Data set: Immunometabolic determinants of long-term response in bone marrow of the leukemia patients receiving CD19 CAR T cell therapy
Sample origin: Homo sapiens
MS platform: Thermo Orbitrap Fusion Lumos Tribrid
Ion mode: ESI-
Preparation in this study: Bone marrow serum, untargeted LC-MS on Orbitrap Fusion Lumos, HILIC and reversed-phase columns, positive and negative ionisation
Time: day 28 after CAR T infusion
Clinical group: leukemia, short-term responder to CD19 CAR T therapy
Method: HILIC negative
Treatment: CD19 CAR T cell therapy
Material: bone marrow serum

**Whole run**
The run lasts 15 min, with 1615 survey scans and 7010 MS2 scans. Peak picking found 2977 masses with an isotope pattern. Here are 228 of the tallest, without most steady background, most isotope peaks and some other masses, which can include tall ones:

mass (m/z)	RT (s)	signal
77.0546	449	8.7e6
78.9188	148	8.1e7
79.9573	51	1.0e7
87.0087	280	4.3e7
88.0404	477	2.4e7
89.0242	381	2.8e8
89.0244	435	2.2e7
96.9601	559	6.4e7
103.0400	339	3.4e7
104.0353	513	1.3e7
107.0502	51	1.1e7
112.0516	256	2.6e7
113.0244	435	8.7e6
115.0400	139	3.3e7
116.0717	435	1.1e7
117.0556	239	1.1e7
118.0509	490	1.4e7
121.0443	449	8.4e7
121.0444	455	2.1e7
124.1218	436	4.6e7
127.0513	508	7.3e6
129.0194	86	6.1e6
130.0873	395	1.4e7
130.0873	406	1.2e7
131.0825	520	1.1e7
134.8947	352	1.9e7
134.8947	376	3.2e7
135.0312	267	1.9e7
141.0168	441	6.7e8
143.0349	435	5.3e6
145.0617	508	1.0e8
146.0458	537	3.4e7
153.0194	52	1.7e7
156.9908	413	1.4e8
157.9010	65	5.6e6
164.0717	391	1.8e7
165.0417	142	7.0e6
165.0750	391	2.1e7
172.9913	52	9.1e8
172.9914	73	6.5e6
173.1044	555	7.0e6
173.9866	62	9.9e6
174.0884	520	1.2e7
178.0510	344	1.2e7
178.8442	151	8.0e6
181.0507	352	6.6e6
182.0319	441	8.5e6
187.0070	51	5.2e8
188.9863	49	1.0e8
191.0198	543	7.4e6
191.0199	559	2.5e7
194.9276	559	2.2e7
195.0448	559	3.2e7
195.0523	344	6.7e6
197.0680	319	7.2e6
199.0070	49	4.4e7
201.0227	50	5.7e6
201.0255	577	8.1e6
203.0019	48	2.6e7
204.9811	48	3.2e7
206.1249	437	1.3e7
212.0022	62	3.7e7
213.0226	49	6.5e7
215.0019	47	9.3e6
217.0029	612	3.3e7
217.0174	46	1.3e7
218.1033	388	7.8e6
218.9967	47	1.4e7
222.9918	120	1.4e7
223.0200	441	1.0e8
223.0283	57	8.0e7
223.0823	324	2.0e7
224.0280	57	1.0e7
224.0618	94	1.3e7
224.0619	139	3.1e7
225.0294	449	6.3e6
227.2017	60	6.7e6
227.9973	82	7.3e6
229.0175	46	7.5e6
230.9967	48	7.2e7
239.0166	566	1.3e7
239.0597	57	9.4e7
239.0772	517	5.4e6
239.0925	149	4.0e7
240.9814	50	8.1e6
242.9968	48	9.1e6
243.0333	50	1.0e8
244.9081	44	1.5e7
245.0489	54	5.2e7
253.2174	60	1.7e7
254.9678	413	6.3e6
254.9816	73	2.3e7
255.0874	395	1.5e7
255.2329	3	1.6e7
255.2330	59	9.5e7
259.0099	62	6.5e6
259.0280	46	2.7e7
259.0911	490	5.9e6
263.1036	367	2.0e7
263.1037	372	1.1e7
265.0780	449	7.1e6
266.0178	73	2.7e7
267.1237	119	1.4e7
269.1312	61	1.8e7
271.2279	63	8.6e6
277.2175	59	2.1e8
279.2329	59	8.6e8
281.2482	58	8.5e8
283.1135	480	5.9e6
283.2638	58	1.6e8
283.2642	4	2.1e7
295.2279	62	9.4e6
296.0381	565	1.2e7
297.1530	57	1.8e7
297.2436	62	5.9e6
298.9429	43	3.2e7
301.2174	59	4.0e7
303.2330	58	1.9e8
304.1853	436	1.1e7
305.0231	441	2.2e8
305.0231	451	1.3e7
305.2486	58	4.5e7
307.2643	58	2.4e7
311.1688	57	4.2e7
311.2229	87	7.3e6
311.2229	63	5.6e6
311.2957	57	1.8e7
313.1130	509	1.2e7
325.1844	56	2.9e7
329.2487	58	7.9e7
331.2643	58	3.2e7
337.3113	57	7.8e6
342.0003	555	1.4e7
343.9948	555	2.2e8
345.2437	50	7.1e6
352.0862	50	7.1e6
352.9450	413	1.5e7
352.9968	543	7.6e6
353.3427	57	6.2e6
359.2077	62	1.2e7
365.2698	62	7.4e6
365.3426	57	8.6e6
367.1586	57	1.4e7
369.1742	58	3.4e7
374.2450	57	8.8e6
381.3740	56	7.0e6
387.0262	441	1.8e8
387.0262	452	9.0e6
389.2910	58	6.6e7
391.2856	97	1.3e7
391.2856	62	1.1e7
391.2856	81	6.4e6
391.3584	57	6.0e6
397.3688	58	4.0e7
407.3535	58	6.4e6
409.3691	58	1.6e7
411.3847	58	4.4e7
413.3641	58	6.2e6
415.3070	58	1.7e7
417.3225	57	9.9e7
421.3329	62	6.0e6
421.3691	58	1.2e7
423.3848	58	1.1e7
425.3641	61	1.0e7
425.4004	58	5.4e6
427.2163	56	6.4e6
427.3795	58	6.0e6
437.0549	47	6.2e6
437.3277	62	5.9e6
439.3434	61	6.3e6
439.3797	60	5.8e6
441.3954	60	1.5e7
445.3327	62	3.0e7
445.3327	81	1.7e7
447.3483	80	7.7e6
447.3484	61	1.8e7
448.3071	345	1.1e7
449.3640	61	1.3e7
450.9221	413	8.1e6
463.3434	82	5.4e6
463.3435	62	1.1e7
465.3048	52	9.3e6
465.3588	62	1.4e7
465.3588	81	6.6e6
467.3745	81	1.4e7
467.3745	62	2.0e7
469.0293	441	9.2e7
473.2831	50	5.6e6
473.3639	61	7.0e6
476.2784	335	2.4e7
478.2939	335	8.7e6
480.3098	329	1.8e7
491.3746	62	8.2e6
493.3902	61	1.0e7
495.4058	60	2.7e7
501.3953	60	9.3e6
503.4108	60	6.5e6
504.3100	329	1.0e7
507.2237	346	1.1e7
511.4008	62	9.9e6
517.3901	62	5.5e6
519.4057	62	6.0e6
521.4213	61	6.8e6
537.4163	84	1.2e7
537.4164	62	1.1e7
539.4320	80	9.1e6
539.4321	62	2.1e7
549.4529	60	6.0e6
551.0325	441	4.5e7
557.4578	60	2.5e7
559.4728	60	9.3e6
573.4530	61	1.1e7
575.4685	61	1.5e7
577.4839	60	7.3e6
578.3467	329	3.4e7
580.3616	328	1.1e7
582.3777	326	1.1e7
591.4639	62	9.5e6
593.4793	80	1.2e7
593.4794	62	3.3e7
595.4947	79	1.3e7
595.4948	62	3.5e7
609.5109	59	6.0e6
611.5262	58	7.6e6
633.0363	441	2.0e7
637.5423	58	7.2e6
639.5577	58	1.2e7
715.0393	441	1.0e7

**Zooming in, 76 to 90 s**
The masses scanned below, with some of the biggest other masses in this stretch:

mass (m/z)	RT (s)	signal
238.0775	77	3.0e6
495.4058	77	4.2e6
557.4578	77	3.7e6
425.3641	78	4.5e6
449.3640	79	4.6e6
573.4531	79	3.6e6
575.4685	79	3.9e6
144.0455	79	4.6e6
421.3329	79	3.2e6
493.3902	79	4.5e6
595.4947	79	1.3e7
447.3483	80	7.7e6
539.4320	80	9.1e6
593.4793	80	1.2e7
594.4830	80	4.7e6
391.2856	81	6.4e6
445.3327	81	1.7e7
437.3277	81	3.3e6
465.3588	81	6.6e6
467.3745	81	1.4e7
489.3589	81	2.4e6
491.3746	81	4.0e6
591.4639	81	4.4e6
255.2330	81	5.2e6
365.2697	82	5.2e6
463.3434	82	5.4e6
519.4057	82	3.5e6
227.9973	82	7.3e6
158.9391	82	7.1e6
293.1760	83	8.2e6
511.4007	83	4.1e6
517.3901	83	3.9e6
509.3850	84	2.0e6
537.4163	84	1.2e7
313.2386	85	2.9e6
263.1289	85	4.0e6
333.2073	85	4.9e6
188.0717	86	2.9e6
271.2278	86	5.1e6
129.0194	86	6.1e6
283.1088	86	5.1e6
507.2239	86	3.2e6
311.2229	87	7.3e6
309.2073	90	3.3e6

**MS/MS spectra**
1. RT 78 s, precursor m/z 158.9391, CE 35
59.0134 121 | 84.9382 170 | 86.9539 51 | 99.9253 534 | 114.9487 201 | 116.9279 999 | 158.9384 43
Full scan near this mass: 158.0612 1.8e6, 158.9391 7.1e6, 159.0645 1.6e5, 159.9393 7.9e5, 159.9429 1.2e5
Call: Likely inorganic or metal-containing ion.

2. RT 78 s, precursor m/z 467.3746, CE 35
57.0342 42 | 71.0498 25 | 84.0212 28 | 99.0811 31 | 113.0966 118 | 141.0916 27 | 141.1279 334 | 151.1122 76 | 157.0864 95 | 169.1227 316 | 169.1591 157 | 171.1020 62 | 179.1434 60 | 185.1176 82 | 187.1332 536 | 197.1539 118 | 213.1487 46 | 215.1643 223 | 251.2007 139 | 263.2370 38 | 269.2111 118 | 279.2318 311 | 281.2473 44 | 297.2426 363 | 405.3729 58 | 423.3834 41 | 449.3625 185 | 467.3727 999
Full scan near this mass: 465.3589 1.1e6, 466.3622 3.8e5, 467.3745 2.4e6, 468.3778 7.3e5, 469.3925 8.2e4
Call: Fragment formulas: 297.2426 C18H33O3-, 187.1332 C10H19O3-. Ion C28H51O5-, likely [M-H]- of C28H52O5; structure open. Likely class: Fatty Acyls.

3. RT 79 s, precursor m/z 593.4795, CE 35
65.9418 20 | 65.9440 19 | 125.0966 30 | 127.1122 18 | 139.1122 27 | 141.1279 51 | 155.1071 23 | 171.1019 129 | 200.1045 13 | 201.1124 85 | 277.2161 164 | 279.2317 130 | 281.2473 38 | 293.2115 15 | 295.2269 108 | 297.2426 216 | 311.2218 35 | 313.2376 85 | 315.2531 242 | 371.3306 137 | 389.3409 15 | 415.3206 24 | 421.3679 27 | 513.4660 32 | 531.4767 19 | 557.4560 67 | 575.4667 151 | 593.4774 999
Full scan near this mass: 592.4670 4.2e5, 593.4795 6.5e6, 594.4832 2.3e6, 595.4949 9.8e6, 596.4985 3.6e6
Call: Peaks explained: 315.2531 C18H35O4-, 297.2426 C18H33O3-, 277.2161 C18H29O2-. Ion C36H65O6-, likely [M-H]- of C36H66O6; structure open.

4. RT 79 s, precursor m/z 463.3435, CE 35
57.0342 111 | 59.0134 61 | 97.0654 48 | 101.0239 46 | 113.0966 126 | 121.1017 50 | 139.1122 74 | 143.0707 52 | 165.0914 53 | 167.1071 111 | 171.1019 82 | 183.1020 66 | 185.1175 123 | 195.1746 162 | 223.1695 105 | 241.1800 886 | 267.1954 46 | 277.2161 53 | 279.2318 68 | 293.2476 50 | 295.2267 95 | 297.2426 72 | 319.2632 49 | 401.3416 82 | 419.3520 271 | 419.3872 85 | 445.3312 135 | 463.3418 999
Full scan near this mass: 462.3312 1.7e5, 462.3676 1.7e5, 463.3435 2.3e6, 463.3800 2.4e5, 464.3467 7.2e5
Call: Ion formula probably C28H47O5-.

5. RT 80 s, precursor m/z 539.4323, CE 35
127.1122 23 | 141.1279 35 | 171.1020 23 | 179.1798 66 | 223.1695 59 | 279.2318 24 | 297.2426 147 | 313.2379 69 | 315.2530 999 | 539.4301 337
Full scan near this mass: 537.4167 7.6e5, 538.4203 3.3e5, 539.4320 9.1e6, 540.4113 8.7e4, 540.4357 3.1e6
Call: Assigned ions: 315.2530 C18H35O4-, 297.2426 C18H33O3-, 223.1695 C14H23O2-, 179.1798 C13H23-. Composition C32H59O6-; not identified further.

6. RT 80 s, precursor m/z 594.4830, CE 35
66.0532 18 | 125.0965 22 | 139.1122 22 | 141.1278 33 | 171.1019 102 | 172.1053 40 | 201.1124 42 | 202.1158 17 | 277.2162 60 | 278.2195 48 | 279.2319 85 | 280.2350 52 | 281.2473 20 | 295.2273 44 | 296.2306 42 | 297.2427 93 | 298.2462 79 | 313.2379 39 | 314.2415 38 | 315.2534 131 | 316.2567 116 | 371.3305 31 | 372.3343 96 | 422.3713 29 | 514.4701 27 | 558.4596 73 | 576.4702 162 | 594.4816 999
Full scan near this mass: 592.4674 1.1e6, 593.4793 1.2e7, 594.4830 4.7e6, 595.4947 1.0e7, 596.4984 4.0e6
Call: Losses from the precursor: H2O to 576.4702, 2 H2O to 558.4596. Ion formula probably C36H65O6-. The selected precursor is its M+1 isotope peak.

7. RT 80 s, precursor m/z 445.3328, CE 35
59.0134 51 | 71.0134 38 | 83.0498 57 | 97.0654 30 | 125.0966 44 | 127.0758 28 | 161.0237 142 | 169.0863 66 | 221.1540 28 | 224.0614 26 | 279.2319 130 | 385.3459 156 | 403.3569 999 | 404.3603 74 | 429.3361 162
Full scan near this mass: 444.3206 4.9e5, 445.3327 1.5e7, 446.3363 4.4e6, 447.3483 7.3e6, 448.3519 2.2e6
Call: Ion formula probably C28H45O4-. Another ion of the same compound would help confirm this. Much of the strong signal is not assigned to this ion.

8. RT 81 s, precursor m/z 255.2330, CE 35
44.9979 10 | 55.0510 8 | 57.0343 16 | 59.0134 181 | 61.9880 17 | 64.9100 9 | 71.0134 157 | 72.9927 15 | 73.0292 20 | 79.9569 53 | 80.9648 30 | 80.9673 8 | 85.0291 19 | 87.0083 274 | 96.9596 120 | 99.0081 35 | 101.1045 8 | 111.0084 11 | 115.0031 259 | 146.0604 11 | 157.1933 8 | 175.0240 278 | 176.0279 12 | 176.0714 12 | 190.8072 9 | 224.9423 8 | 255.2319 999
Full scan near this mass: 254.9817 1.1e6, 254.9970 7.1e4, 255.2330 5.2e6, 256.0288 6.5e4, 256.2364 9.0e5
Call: Ion C16H31O2-, likely [M-H]- of C16H32O2; structure open.

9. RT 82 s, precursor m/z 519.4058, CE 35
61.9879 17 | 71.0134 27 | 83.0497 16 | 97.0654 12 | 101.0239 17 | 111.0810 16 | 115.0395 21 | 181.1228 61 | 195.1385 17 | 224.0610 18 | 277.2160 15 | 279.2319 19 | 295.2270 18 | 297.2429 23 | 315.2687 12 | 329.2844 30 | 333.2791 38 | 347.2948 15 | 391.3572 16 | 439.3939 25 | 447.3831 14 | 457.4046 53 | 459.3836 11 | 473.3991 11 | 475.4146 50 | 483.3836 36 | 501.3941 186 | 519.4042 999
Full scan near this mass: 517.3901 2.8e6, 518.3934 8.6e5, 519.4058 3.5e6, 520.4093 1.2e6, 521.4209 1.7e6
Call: Losses from the precursor: CO2 to 475.4146. Composition C32H55O5-; not identified further.

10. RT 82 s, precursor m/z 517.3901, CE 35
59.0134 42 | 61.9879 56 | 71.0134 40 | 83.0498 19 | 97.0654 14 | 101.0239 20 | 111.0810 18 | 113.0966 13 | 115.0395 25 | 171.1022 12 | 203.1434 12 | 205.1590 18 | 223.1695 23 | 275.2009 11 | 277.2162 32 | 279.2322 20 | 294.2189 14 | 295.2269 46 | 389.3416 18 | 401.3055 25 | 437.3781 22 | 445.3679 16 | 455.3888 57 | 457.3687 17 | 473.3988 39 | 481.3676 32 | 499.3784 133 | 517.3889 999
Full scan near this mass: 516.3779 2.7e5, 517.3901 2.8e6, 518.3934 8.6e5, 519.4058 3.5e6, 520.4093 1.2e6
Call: Losses from the precursor: 2 H2O to 481.3676, CO2 to 473.3988. Composition C32H53O5-; not identified further.

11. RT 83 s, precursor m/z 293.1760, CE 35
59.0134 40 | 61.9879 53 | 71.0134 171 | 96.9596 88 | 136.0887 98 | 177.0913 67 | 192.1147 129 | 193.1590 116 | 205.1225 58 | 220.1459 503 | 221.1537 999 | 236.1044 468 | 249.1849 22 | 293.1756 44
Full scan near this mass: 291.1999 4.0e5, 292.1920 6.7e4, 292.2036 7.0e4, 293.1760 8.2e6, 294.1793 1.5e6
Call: Assigned ions: 221.1537 C14H21O2-, 205.1225 C13H17O2-, 193.1590 C13H21O-, 177.0913 C11H13O2-, 71.0134 C3H3O2-. Likely CC(C)(C)C1=CC(O)(CCC(=O)O)C=C(C(C)(C)C)C1=O or a close isomer (C17H26O4, [M-H]-). Likely class: Prenol lipids.
Candidates for C17H26O4 [M-H]-, with the chance of each:
48% CC(C)(C)C1=CC(O)(CCC(=O)O)C=C(C(C)(C)C)C1=O
52% none of these

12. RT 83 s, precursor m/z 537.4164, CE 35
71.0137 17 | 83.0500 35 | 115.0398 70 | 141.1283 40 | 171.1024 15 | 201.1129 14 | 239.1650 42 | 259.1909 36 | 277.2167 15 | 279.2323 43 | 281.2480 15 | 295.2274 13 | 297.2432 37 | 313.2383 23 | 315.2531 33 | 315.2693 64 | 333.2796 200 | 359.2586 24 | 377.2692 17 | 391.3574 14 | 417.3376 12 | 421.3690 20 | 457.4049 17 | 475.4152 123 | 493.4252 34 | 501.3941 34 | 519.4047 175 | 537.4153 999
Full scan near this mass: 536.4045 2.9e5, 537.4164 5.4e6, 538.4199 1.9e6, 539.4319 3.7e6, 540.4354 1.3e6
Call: Losses from the precursor: CO2 to 493.4252. Ion C32H57O6-, likely [M-H]- of C32H58O6; structure open.

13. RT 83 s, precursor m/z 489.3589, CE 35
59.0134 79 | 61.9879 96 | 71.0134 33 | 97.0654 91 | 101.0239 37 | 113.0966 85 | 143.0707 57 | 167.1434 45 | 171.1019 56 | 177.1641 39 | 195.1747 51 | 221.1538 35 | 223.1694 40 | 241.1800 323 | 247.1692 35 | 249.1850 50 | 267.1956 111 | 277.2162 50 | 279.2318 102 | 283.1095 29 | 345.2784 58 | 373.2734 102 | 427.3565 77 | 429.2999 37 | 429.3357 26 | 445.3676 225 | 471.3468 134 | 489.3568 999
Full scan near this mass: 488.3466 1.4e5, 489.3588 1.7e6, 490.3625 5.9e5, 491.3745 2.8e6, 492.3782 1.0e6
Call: Composition C30H49O5-; not identified further.

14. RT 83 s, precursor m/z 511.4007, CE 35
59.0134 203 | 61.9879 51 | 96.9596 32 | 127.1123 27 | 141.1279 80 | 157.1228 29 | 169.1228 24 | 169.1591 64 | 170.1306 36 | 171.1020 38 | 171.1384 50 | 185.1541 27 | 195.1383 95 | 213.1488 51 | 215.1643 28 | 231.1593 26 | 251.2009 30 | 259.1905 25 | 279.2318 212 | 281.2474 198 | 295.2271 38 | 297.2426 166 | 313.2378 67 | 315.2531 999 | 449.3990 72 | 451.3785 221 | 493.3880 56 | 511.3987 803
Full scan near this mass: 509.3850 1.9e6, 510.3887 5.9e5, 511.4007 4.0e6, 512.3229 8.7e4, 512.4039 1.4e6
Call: Fragments: 315.2531 C18H35O4-, 279.2318 C18H31O2-. Ion formula probably C30H55O6-.

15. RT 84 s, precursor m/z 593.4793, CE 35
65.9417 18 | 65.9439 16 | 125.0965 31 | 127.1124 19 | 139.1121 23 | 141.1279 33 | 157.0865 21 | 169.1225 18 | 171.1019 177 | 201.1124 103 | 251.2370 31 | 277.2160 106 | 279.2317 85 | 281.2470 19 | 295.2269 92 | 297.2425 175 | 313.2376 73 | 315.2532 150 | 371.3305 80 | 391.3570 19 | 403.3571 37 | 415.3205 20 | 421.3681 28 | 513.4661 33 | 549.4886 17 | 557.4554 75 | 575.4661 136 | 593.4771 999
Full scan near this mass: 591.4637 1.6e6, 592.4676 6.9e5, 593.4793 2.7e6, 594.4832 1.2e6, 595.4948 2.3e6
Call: Ion C36H65O6-, likely [M-H]- of C36H66O6; structure open.

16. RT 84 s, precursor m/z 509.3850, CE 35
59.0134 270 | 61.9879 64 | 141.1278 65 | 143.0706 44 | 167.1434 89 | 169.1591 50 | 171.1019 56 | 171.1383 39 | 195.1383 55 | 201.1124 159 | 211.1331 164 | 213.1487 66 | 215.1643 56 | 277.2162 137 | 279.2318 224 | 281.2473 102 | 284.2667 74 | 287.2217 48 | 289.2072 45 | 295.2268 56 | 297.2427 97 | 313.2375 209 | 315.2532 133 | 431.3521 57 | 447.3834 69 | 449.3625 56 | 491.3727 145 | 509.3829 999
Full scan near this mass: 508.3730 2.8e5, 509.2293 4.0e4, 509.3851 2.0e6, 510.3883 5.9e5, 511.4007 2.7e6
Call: Ion formula probably C30H53O6-.

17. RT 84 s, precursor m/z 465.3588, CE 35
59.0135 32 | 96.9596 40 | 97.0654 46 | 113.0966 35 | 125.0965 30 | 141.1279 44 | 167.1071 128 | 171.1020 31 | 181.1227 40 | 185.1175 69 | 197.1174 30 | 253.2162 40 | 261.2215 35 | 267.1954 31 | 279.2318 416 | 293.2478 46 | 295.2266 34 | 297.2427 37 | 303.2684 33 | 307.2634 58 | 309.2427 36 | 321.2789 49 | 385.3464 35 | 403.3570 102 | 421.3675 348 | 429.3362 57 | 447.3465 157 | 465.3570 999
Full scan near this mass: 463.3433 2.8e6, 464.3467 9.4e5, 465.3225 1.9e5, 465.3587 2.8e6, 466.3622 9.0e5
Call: Fragments: 447.3465 C28H47O4-, 421.3675 C27H49O3-, 403.3570 C27H47O2-, 279.2318 C18H31O2-, 185.1175 C10H17O3-, 167.1071 C10H15O2-. Ion C28H49O5-, likely [M-H]- of C28H50O5; structure open.

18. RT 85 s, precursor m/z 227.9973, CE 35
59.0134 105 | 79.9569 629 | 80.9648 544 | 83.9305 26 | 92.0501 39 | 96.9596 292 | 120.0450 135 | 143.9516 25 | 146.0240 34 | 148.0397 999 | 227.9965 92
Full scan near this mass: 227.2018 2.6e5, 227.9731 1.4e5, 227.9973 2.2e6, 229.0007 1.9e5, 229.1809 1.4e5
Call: Ion C8H6NO5S-, likely [M-H]- of C8H7NO5S; structure open.
Candidates for C8H7NO5S [M-H]-, with the chance of each:
24% (2-oxo-1,3-dihydroindol-5-yl) hydrogen sulfate, O=C1Cc2cc(OS(=O)(=O)O)ccc2N1
6% (5-hydroxy-1H-indol-6-yl) hydrogen sulfate, O=S(=O)(O)Oc1cc2[nH]ccc2cc1O
5% 5,6-dihydroxyindole-1-sulfonic acid, O=S(=O)(O)n1ccc2cc(O)c(O)cc21
65% none of these

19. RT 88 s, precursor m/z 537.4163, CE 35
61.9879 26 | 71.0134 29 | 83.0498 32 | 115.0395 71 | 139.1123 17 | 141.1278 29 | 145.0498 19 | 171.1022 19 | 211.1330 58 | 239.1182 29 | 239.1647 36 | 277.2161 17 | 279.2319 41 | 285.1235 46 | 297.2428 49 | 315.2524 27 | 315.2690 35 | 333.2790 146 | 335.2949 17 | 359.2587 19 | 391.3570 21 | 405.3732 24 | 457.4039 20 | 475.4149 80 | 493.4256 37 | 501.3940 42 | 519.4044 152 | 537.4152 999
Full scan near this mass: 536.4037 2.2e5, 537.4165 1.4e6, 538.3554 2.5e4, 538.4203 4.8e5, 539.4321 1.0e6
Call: Composition C32H57O6-; not identified further. Likely class: Fatty Acyls.

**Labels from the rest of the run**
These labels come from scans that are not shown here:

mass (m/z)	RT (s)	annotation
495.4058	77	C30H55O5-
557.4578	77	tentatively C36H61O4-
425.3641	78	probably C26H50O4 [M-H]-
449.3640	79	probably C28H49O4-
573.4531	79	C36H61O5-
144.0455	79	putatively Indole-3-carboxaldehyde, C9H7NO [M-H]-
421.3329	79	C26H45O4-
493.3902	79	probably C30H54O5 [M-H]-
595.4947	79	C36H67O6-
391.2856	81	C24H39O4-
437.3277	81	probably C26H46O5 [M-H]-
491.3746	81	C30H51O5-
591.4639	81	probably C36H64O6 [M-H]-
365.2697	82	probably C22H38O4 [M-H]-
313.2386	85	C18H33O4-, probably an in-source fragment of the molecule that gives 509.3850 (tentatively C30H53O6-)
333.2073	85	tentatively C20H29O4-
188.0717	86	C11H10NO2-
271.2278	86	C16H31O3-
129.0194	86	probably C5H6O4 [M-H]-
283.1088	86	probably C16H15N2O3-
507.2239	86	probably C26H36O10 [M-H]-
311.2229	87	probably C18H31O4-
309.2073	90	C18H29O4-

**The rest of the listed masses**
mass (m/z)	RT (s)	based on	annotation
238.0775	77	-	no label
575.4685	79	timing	probably [M-H-H2O]- of the molecule that gives 593.4793 (C36H66O6)
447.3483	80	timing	probably [M-H-H2O]- of the molecule that gives 465.3588 (C28H50O5)
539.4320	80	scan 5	C32H59O6-
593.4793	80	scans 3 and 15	probably C36H66O6 [M-H]-
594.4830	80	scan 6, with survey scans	probably an isotope peak of 593.4793
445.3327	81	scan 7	tentatively C28H45O4- (the spectrum may be mixed)
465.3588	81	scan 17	probably C28H50O5 [M-H]-
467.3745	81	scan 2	probably C28H52O5 [M-H]-
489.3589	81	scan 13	C30H49O5-
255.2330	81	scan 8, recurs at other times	probably C16H32O2 [M-H]- (perhaps background, or a peak's tail)
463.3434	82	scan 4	tentatively C28H47O5-
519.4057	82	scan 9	probably C32H55O5-
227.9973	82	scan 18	probably C8H7NO5S [M-H]-
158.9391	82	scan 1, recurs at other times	probably an inorganic or metal-containing ion (perhaps background, or a peak's tail)
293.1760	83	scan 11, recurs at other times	likely CC(C)(C)C1=CC(O)(CCC(=O)O)C=C(C(C)(C)C)C1=O or an isomer, C17H26O4 [M-H]-, usually a lab contaminant (perhaps background, or a peak's tail)
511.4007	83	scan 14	tentatively C30H55O6-
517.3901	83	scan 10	C32H53O5-
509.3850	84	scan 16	tentatively C30H53O6-
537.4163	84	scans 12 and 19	probably C32H58O6 [M-H]-
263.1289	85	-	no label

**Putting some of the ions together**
- At 80 s, 2 masses probably come from one molecule, C36H66O6: 593.4793 [M-H]- and 575.4685 [M-H-H2O]-.
- At 81 s, 2 masses probably come from one molecule, C28H50O5: 465.3588 [M-H]- and 447.3483 [M-H-H2O]-.